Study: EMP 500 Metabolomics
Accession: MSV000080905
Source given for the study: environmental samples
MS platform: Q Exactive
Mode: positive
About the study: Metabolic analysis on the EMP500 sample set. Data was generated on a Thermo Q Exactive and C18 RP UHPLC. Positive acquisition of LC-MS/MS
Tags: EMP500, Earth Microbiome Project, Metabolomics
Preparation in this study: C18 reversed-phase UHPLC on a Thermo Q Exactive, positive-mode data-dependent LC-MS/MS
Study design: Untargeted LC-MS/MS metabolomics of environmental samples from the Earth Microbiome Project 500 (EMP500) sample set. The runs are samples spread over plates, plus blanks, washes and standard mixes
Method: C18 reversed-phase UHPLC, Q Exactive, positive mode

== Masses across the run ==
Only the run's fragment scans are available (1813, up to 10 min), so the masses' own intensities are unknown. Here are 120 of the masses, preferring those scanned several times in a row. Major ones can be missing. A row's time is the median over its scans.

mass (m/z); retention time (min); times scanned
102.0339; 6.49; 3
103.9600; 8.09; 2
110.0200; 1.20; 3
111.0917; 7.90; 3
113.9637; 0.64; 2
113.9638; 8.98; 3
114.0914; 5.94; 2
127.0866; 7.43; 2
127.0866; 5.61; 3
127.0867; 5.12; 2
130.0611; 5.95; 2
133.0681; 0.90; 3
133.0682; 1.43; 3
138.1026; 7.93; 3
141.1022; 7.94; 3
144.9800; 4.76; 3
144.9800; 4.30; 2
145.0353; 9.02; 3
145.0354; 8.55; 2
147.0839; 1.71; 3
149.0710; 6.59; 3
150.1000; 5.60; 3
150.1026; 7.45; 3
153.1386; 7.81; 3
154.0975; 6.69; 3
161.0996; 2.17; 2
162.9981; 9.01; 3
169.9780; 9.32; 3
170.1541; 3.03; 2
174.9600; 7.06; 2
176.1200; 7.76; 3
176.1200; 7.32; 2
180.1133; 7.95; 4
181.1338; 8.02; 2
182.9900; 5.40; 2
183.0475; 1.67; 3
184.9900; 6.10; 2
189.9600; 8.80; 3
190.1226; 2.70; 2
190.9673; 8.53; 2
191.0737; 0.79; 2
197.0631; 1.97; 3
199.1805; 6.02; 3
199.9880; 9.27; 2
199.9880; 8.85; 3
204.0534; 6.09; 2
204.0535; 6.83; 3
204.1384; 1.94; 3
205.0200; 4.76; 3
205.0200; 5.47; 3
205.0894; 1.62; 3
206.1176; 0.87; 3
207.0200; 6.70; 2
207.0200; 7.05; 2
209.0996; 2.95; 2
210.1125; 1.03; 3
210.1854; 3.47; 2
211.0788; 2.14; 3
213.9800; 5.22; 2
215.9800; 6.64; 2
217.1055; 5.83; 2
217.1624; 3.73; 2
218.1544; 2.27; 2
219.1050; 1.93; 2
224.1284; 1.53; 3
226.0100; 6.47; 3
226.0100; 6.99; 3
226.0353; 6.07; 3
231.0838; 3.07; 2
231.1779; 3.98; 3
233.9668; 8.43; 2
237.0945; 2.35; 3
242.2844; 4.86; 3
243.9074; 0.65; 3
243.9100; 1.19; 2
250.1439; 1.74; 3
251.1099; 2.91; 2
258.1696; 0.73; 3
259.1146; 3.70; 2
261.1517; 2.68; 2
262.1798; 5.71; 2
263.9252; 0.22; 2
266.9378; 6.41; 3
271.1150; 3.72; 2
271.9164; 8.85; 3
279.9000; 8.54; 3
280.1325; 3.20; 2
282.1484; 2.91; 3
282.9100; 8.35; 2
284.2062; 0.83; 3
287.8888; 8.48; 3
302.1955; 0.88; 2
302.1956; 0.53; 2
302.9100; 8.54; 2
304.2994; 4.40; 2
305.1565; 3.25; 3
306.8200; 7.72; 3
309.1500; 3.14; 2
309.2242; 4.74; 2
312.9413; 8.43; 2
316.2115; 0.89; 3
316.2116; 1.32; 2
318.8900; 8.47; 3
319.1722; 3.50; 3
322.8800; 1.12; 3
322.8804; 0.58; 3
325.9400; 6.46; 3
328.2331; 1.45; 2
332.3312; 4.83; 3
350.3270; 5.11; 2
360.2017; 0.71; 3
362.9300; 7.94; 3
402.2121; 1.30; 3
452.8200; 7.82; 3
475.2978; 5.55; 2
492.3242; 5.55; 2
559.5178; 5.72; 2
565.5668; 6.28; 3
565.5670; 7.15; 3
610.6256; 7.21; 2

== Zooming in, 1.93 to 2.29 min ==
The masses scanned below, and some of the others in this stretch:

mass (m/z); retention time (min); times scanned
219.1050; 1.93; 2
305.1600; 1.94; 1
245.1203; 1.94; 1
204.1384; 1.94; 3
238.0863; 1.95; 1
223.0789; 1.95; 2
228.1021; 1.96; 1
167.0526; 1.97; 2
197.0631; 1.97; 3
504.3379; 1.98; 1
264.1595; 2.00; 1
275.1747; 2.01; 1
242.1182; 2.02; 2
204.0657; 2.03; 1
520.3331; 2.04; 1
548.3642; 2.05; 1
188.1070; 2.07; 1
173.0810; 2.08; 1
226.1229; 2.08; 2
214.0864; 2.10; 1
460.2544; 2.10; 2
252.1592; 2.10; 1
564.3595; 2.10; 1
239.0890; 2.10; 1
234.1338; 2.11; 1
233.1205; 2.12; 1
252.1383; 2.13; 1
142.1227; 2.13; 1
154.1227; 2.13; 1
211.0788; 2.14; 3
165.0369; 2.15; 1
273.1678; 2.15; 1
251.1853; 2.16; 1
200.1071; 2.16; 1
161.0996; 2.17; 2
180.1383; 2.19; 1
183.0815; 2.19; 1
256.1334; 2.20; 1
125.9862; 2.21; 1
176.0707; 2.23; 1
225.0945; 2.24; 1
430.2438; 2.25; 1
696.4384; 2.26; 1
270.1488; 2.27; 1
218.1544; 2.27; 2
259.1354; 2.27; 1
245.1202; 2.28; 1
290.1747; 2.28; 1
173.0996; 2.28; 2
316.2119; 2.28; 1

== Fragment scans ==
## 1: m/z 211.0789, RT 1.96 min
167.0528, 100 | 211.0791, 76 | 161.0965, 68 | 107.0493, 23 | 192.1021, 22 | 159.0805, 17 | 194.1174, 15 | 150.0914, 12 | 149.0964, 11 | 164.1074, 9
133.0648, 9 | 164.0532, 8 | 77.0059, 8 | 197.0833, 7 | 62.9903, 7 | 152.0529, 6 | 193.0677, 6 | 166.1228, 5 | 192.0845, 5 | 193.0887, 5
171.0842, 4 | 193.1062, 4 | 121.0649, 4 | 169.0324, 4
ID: Tentative composition C11H15O2S+. Confidence 0.85.
Ranked candidates for C11H14O2S [M+H]+: 23% Lopac-T-9567, C=CC(C)=CC1(C)SC(=O)C(C)=C1O; 3% 3-(3-methoxy-4-methylsulfanylphenyl)propanal, COc1cc(CCC=O)ccc1SC; 74% other
Peak assignments: 62.9903 CH3OS+ (loss of C10H12O); 77.0059 C2H5OS+ (loss of C9H10O); 107.0493 C7H7O+ (loss of C4H8OS); 121.0649 C8H9O+ (loss of C3H6OS); 133.0648 C9H9O+ (loss of C2H6OS); 149.0964 C10H13O+ (loss of CH2OS); 159.0805 C11H11O+; 161.0965 C11H13O+ (loss of H2OS); 167.0528 C9H11OS+ (loss of C2H4O); 169.0324 C8H9O2S+ (loss of C3H6); 193.0677 C11H13OS+ (loss of H2O); 211.0791 C11H15O2S+ (precursor)

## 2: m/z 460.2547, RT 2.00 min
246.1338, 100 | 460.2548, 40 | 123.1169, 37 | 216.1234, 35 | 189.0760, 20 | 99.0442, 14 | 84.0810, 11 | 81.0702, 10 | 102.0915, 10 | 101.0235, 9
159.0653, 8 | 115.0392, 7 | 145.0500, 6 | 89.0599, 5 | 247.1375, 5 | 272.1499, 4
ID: Likely formula C22H37NO9 ([M+H]+, ion C22H38NO9+). Confidence 0.87.
Ranked candidates for C22H37NO9 [M+H]+: 20% COC(=O)CCC(=O)OC1CC(C)(C)N(CCOC(=O)CCC(=O)OCCO)C(C)(C)C1 (in silico); 80% other
Peak assignments: 81.0702 C6H9+; 84.0810 C5H10N+; 89.0599 C4H9O2+; 99.0442 C5H7O2+; 101.0235 C4H5O3+; 102.0915 C5H12NO+; 115.0392 C5H7O3+; 123.1169 C9H15+; 145.0500 C6H9O4+; 159.0653 C7H11O4+; 189.0760 C8H13O5+; 216.1234 C10H18NO4+; 246.1338 C11H20NO5+; 272.1499 C13H22NO5+ (loss of C9H16O4); 460.2548 C22H38NO9+ (precursor)

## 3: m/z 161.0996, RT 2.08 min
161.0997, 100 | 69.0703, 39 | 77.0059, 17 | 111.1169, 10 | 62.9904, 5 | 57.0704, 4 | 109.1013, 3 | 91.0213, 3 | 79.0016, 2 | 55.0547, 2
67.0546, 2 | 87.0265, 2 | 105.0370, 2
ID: Likely formula C8H16OS ([M+H]+, ion C8H17OS+). Confidence 0.85.
Ranked candidates for C8H16OS [M+H]+: 22% 1-sulfinyloctane, CCCCCCCC=S=O; 4% 3-butyl-1-oxido-2,3,4,5-tetrahydrothiophen-1-ium, CCCCC1CC[S+]([O-])C1; 4% 2,4,6-trimethylthiane 1-oxide, CC1CC(C)S(=O)C(C)C1; 70% other
Peak assignments: 55.0547 C4H7+ (loss of C4H10OS); 57.0704 C4H9+ (loss of C4H8OS); 62.9904 CH3OS+ (loss of C7H14); 67.0546 C5H7+; 69.0703 C5H9+ (loss of C3H8OS); 77.0059 C2H5OS+ (loss of C6H12); 87.0265 C4H7S+ (loss of C4H10O); 91.0213 C3H7OS+ (loss of C5H10); 105.0370 C4H9OS+ (loss of C4H8); 109.1013 C8H13+; 111.1169 C8H15+ (loss of H2OS); 161.0997 C8H17OS+ (precursor)

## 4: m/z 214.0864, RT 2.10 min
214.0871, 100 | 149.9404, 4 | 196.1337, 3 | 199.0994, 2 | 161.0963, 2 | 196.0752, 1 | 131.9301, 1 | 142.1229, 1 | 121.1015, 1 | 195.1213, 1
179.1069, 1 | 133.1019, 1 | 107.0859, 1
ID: Tentative composition C13H12NO2+.

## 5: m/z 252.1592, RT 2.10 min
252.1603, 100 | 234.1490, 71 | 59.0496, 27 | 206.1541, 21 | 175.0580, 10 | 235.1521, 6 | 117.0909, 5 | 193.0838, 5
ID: Likely formula C14H21NO3 ([M+H]+, ion C14H22NO3+). Confidence 0.86.
Ranked candidates for C14H21NO3 [M+H]+: 10% CC(C)CC(NCCc1ccc(O)cc1)C(=O)O; 6% 8-(5-hydroxy-6-methyl-2-pyridinyl)octanoic acid, Cc1nc(CCCCCCCC(=O)O)ccc1O; 5% 2-[(2-hydroxy-2-phenylethyl)amino]-4-methylpentanoic acid, CC(C)CC(NCC(O)c1ccccc1)C(=O)O; 79% other
Peak assignments: 59.0496 C3H7O+ (loss of C11H15NO2); 117.0909 C6H13O2+ (loss of C8H9NO); 206.1541 C13H20NO+ (loss of CH2O2); 234.1490 C14H20NO2+ (loss of H2O); 252.1603 C14H22NO3+ (precursor)

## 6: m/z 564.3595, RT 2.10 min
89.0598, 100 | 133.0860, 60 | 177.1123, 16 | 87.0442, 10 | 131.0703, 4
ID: [M+NH4]+, C24H50O13, OCCOCCOCCOCCOCCOCCOCCOCCOCCOCCOCCOCCO, dodecaethylene glycol [level 2].
Peak assignments: 87.0442 C4H7O2+; 89.0598 C4H9O2+; 131.0703 C6H11O3+; 133.0860 C6H13O3+; 177.1123 C8H17O4+

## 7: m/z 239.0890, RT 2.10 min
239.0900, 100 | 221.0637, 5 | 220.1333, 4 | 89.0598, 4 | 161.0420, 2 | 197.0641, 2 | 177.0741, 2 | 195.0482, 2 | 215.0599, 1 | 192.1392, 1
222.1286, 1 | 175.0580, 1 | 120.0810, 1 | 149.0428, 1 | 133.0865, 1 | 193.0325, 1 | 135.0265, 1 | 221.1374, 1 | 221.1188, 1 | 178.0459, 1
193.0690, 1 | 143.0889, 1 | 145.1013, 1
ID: Losses from the precursor: C6H6 to 161.0420. By mass alone: 133.0865 C6H13O3+, 120.0810 C8H10N+, 89.0598 C4H9O2+. Often a marker: 133.0865 (polyethylene glycol unit), 120.0810 (phenylalanine immonium), 89.0598 (polyethylene glycol unit); isomers are possible.

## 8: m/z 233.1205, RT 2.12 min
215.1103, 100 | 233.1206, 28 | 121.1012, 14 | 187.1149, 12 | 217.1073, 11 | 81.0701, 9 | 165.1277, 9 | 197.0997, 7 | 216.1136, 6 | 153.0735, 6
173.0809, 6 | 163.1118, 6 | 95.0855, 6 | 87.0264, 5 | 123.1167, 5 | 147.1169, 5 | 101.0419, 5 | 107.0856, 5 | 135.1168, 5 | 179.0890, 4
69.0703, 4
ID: Tentative composition C11H21O3S+. Confidence 0.82.
Peak assignments: 69.0703 C5H9+ (loss of C6H12O3S); 81.0701 C6H9+ (loss of C5H12O3S); 87.0264 C4H7S+ (loss of C7H14O3); 95.0855 C7H11+ (loss of C4H10O3S); 101.0419 C5H9S+ (loss of C6H12O3); 107.0856 C8H11+; 121.1012 C9H13+; 123.1167 C9H15+ (loss of C2H6O3S); 135.1168 C10H15+; 147.1169 C11H15+; 153.0735 C9H13S+; 163.1118 C11H15O+; 165.1277 C11H17O+; 179.0890 C11H15S+ (loss of 3 H2O); 187.1149 C10H19OS+ (loss of CH2O2); 197.0997 C11H17OS+ (loss of 2 H2O); 215.1103 C11H19O2S+ (loss of H2O); 233.1206 C11H21O3S+ (precursor)

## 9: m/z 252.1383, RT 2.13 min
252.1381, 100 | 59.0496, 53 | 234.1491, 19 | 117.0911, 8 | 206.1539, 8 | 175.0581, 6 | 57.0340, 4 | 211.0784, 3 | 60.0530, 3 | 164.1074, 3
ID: Tentative composition C17H18NO+. Another ion of the same compound would help confirm this. Confidence 0.83.
Peak assignments: 57.0340 C3H5O+ (loss of C14H13N); 59.0496 C3H7O+ (loss of C14H11N); 164.1074 C10H14NO+ (loss of C7H4); 252.1381 C17H18NO+ (precursor)

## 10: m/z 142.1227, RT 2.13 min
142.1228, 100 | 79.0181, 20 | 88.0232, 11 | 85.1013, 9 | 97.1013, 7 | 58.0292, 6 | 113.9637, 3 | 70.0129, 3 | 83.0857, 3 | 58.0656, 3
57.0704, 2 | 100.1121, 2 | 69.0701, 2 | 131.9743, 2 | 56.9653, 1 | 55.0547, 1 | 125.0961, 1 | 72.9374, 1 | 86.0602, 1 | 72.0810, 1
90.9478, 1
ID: The ion is C8H16NO+. This scan alone may not settle the call.

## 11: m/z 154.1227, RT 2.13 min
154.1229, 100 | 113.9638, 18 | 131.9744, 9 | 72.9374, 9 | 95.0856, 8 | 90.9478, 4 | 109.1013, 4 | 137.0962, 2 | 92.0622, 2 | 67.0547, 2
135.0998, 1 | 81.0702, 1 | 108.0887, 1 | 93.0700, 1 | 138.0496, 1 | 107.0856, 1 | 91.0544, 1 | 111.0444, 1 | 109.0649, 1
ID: The ion is C9H16NO+.

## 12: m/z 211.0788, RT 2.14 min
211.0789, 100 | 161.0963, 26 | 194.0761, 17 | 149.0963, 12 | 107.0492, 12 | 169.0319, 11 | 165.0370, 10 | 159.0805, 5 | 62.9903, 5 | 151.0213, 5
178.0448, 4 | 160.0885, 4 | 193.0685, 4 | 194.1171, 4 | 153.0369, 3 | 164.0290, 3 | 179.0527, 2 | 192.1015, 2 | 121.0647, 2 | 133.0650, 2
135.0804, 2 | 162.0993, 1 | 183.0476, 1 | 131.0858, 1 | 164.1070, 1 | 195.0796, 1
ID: The ion is C11H15O2S+. Confidence 0.99.
Peak assignments: 62.9903 CH3OS+ (loss of C10H12O); 107.0492 C7H7O+ (loss of C4H8OS); 121.0647 C8H9O+ (loss of C3H6OS); 131.0858 C10H11+ (loss of CH4O2S); 133.0650 C9H9O+ (loss of C2H6OS); 135.0804 C9H11O+ (loss of C2H4OS); 149.0963 C10H13O+ (loss of CH2OS); 151.0213 C8H7OS+ (loss of C3H8O); 153.0369 C8H9OS+ (loss of C3H6O); 159.0805 C11H11O+; 160.0885 C11H12O+•; 161.0963 C11H13O+ (loss of H2OS); 164.0290 C9H8OS+•; 165.0370 C9H9OS+ (loss of C2H6O); 169.0319 C8H9O2S+ (loss of C3H6); 178.0448 C10H10OS+•; 179.0527 C10H11OS+ (loss of CH4O); 183.0476 C9H11O2S+ (loss of C2H4); 193.0685 C11H13OS+ (loss of H2O); 194.0761 C11H14OS+•; 211.0789 C11H15O2S+ (precursor)

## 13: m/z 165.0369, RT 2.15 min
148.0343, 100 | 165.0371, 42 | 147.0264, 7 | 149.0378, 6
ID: The ion is C9H9OS+. Confidence 0.98.
Peak assignments: 147.0264 C9H7S+ (loss of H2O); 148.0343 C9H8S+•; 165.0371 C9H9OS+ (precursor)

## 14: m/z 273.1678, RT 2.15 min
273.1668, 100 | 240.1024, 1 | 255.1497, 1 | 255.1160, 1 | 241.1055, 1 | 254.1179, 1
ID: Tentative composition C12H26NaO5+. Another ion of the same compound would help confirm this.

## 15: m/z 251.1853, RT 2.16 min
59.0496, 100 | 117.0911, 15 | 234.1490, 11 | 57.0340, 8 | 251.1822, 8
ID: [M+H]+ of C12H26O5; best candidate, uncertain: Tetrapropylene glycol, CC(O)COC(C)COC(C)COC(C)CO. Confidence 0.51.
Ranked candidates for C12H26O5 [M+H]+: 51% Tetrapropylene glycol, CC(O)COC(C)COC(C)COC(C)CO; 7% CC(O)COCC(C)OC(C)COCC(C)O; 6% 1-[2-[2-(2-hydroxypropoxy)propoxy]propoxy]propan-2-ol, CC(O)COCC(C)OCC(C)OCC(C)O; 4% 3-[3-[3-(3-hydroxypropoxy)propoxy]propoxy]propan-1-ol, OCCCOCCCOCCCOCCCO; 32% other
Peak assignments: 57.0340 C3H5O+; 59.0496 C3H7O+ (loss of C9H20O4); 117.0911 C6H13O2+ (loss of C6H14O3)

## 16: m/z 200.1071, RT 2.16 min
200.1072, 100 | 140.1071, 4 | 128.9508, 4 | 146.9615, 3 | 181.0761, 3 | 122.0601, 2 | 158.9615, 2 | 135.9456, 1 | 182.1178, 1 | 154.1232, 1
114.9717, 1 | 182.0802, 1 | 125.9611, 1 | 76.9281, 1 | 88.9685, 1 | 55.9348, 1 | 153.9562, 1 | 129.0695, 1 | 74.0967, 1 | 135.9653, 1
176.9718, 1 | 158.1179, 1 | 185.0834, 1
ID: Tentative composition C13H14NO+.

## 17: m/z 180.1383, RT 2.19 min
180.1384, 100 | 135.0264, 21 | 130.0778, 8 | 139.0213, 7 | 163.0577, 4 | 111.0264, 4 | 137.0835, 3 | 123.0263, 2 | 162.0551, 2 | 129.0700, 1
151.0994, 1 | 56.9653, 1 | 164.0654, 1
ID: Tentative composition C11H18NO+. This scan alone may not settle the call.

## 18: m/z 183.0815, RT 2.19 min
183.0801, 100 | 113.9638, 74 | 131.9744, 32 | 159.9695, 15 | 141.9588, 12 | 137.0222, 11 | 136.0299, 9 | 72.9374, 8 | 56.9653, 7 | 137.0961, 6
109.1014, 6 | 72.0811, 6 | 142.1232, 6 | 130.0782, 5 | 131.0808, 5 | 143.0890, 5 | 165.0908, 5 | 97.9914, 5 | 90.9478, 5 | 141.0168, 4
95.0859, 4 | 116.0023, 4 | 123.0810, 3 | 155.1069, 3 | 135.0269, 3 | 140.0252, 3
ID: Appears at about the same time as scan 3, and together they fit one molecule, C8H16OS, as [M+H]+ there and [M+Na]+ here. Going by this scan only: By mass alone: 109.1014 C8H13+, 72.0811 C4H10N+.

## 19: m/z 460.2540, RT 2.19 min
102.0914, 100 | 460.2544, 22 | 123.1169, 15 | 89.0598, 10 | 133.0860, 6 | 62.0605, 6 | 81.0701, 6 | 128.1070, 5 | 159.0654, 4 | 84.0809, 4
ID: Tentative composition C22H38NO9+. This scan alone may not settle the call. Confidence 0.71.
Ranked candidates for C22H37NO9 [M+H]+: 13% COC(=O)CCC(=O)OC1CC(C)(C)N(CCOC(=O)CCC(=O)OCCO)C(C)(C)C1 (in silico); 87% other
Peak assignments: 62.0605 C2H8NO+; 81.0701 C6H9+; 84.0809 C5H10N+; 89.0598 C4H9O2+; 102.0914 C5H12NO+; 123.1169 C9H15+; 128.1070 C7H14NO+; 133.0860 C6H13O3+; 159.0654 C7H11O4+; 460.2544 C22H38NO9+ (precursor)

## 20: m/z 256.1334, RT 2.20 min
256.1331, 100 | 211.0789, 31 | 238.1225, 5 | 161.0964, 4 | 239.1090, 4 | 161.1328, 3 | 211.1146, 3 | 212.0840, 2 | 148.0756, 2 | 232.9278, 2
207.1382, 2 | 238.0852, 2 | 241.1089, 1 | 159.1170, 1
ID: Tentative composition C16H18NO2+.

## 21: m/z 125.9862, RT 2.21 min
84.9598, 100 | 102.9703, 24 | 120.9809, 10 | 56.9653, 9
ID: Likely calcium adduct ion: CaC3H4NO2+. Confidence 0.65.

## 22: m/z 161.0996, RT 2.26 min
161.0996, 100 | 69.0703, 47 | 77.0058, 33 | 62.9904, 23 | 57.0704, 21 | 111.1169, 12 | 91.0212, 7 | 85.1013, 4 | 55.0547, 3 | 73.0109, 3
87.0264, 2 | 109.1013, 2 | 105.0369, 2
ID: Likely formula C8H16OS ([M+H]+, ion C8H17OS+). Confidence 0.85.
Ranked candidates for C8H16OS [M+H]+: 22% 1-sulfinyloctane, CCCCCCCC=S=O; 4% 3-butyl-1-oxido-2,3,4,5-tetrahydrothiophen-1-ium, CCCCC1CC[S+]([O-])C1; 4% 2,4,6-trimethylthiane 1-oxide, CC1CC(C)S(=O)C(C)C1; 70% other
Peak assignments: 55.0547 C4H7+ (loss of C4H10OS); 57.0704 C4H9+ (loss of C4H8OS); 62.9904 CH3OS+ (loss of C7H14); 69.0703 C5H9+ (loss of C3H8OS); 73.0109 C3H5S+ (loss of C5H12O); 77.0058 C2H5OS+ (loss of C6H12); 85.1013 C6H13+ (loss of C2H4OS); 87.0264 C4H7S+ (loss of C4H10O); 91.0212 C3H7OS+ (loss of C5H10); 105.0369 C4H9OS+ (loss of C4H8); 109.1013 C8H13+; 111.1169 C8H15+ (loss of H2OS); 161.0996 C8H17OS+ (precursor)

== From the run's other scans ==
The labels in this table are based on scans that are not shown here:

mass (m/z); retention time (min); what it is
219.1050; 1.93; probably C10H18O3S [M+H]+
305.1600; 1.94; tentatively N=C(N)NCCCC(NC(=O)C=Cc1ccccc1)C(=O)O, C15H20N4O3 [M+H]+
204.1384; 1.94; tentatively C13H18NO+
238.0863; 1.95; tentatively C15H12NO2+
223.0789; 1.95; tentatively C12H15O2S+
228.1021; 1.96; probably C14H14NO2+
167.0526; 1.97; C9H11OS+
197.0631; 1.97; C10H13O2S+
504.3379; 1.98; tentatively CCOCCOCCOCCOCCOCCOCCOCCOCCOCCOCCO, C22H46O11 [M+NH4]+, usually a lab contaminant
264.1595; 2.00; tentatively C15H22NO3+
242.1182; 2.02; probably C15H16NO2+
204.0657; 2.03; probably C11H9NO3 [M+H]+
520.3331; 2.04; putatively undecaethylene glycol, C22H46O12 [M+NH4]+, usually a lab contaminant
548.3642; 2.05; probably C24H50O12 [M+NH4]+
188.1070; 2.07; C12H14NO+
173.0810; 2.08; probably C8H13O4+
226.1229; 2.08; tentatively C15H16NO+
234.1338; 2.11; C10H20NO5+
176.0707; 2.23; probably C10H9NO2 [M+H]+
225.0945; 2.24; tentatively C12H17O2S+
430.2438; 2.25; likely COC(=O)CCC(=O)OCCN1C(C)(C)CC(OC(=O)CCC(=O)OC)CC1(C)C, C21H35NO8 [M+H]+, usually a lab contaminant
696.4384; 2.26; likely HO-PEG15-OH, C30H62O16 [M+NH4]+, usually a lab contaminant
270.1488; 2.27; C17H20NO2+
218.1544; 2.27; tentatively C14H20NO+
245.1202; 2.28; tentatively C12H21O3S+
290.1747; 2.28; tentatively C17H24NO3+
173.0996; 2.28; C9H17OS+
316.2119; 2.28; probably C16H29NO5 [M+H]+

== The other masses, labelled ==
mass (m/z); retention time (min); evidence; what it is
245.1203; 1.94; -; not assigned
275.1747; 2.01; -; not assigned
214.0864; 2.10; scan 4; tentatively C13H12NO2+
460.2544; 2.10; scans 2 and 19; probably C22H37NO9 [M+H]+
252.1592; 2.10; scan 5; probably C14H21NO3 [M+H]+
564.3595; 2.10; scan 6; putatively dodecaethylene glycol, C24H50O13 [M+NH4]+, usually a lab contaminant
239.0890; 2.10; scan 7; not assigned
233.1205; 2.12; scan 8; tentatively C11H21O3S+
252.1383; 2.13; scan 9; tentatively C17H18NO+
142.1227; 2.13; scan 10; probably C8H16NO+
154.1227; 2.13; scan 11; probably C9H16NO+
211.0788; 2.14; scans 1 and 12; tentatively C11H15O2S+
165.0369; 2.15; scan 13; C9H9OS+
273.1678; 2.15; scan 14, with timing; probably [M+Na]+ of the molecule that gives 251.1853 (tentatively Tetrapropylene glycol), usually a lab contaminant
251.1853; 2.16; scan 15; tentatively Tetrapropylene glycol, C12H26O5 [M+H]+, usually a lab contaminant
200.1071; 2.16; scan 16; tentatively C13H14NO+
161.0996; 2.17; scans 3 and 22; probably C8H16OS [M+H]+
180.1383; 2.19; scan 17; tentatively C11H18NO+
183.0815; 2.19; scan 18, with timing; probably [M+Na]+ of the molecule that gives 161.0996 (C8H16OS)
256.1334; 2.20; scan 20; tentatively C16H18NO2+
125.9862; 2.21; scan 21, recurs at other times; probably a calcium adduct ion (perhaps background, or a peak's tail)
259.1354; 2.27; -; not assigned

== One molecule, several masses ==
- At 2.16 min, 2 masses probably come from one molecule, tentatively Tetrapropylene glycol (C12H26O5), usually a lab contaminant: 251.1853 [M+H]+ and 273.1678 [M+Na]+.
- At 2.17 min, 2 masses probably come from one molecule, C8H16OS: 161.0996 [M+H]+ and 183.0815 [M+Na]+.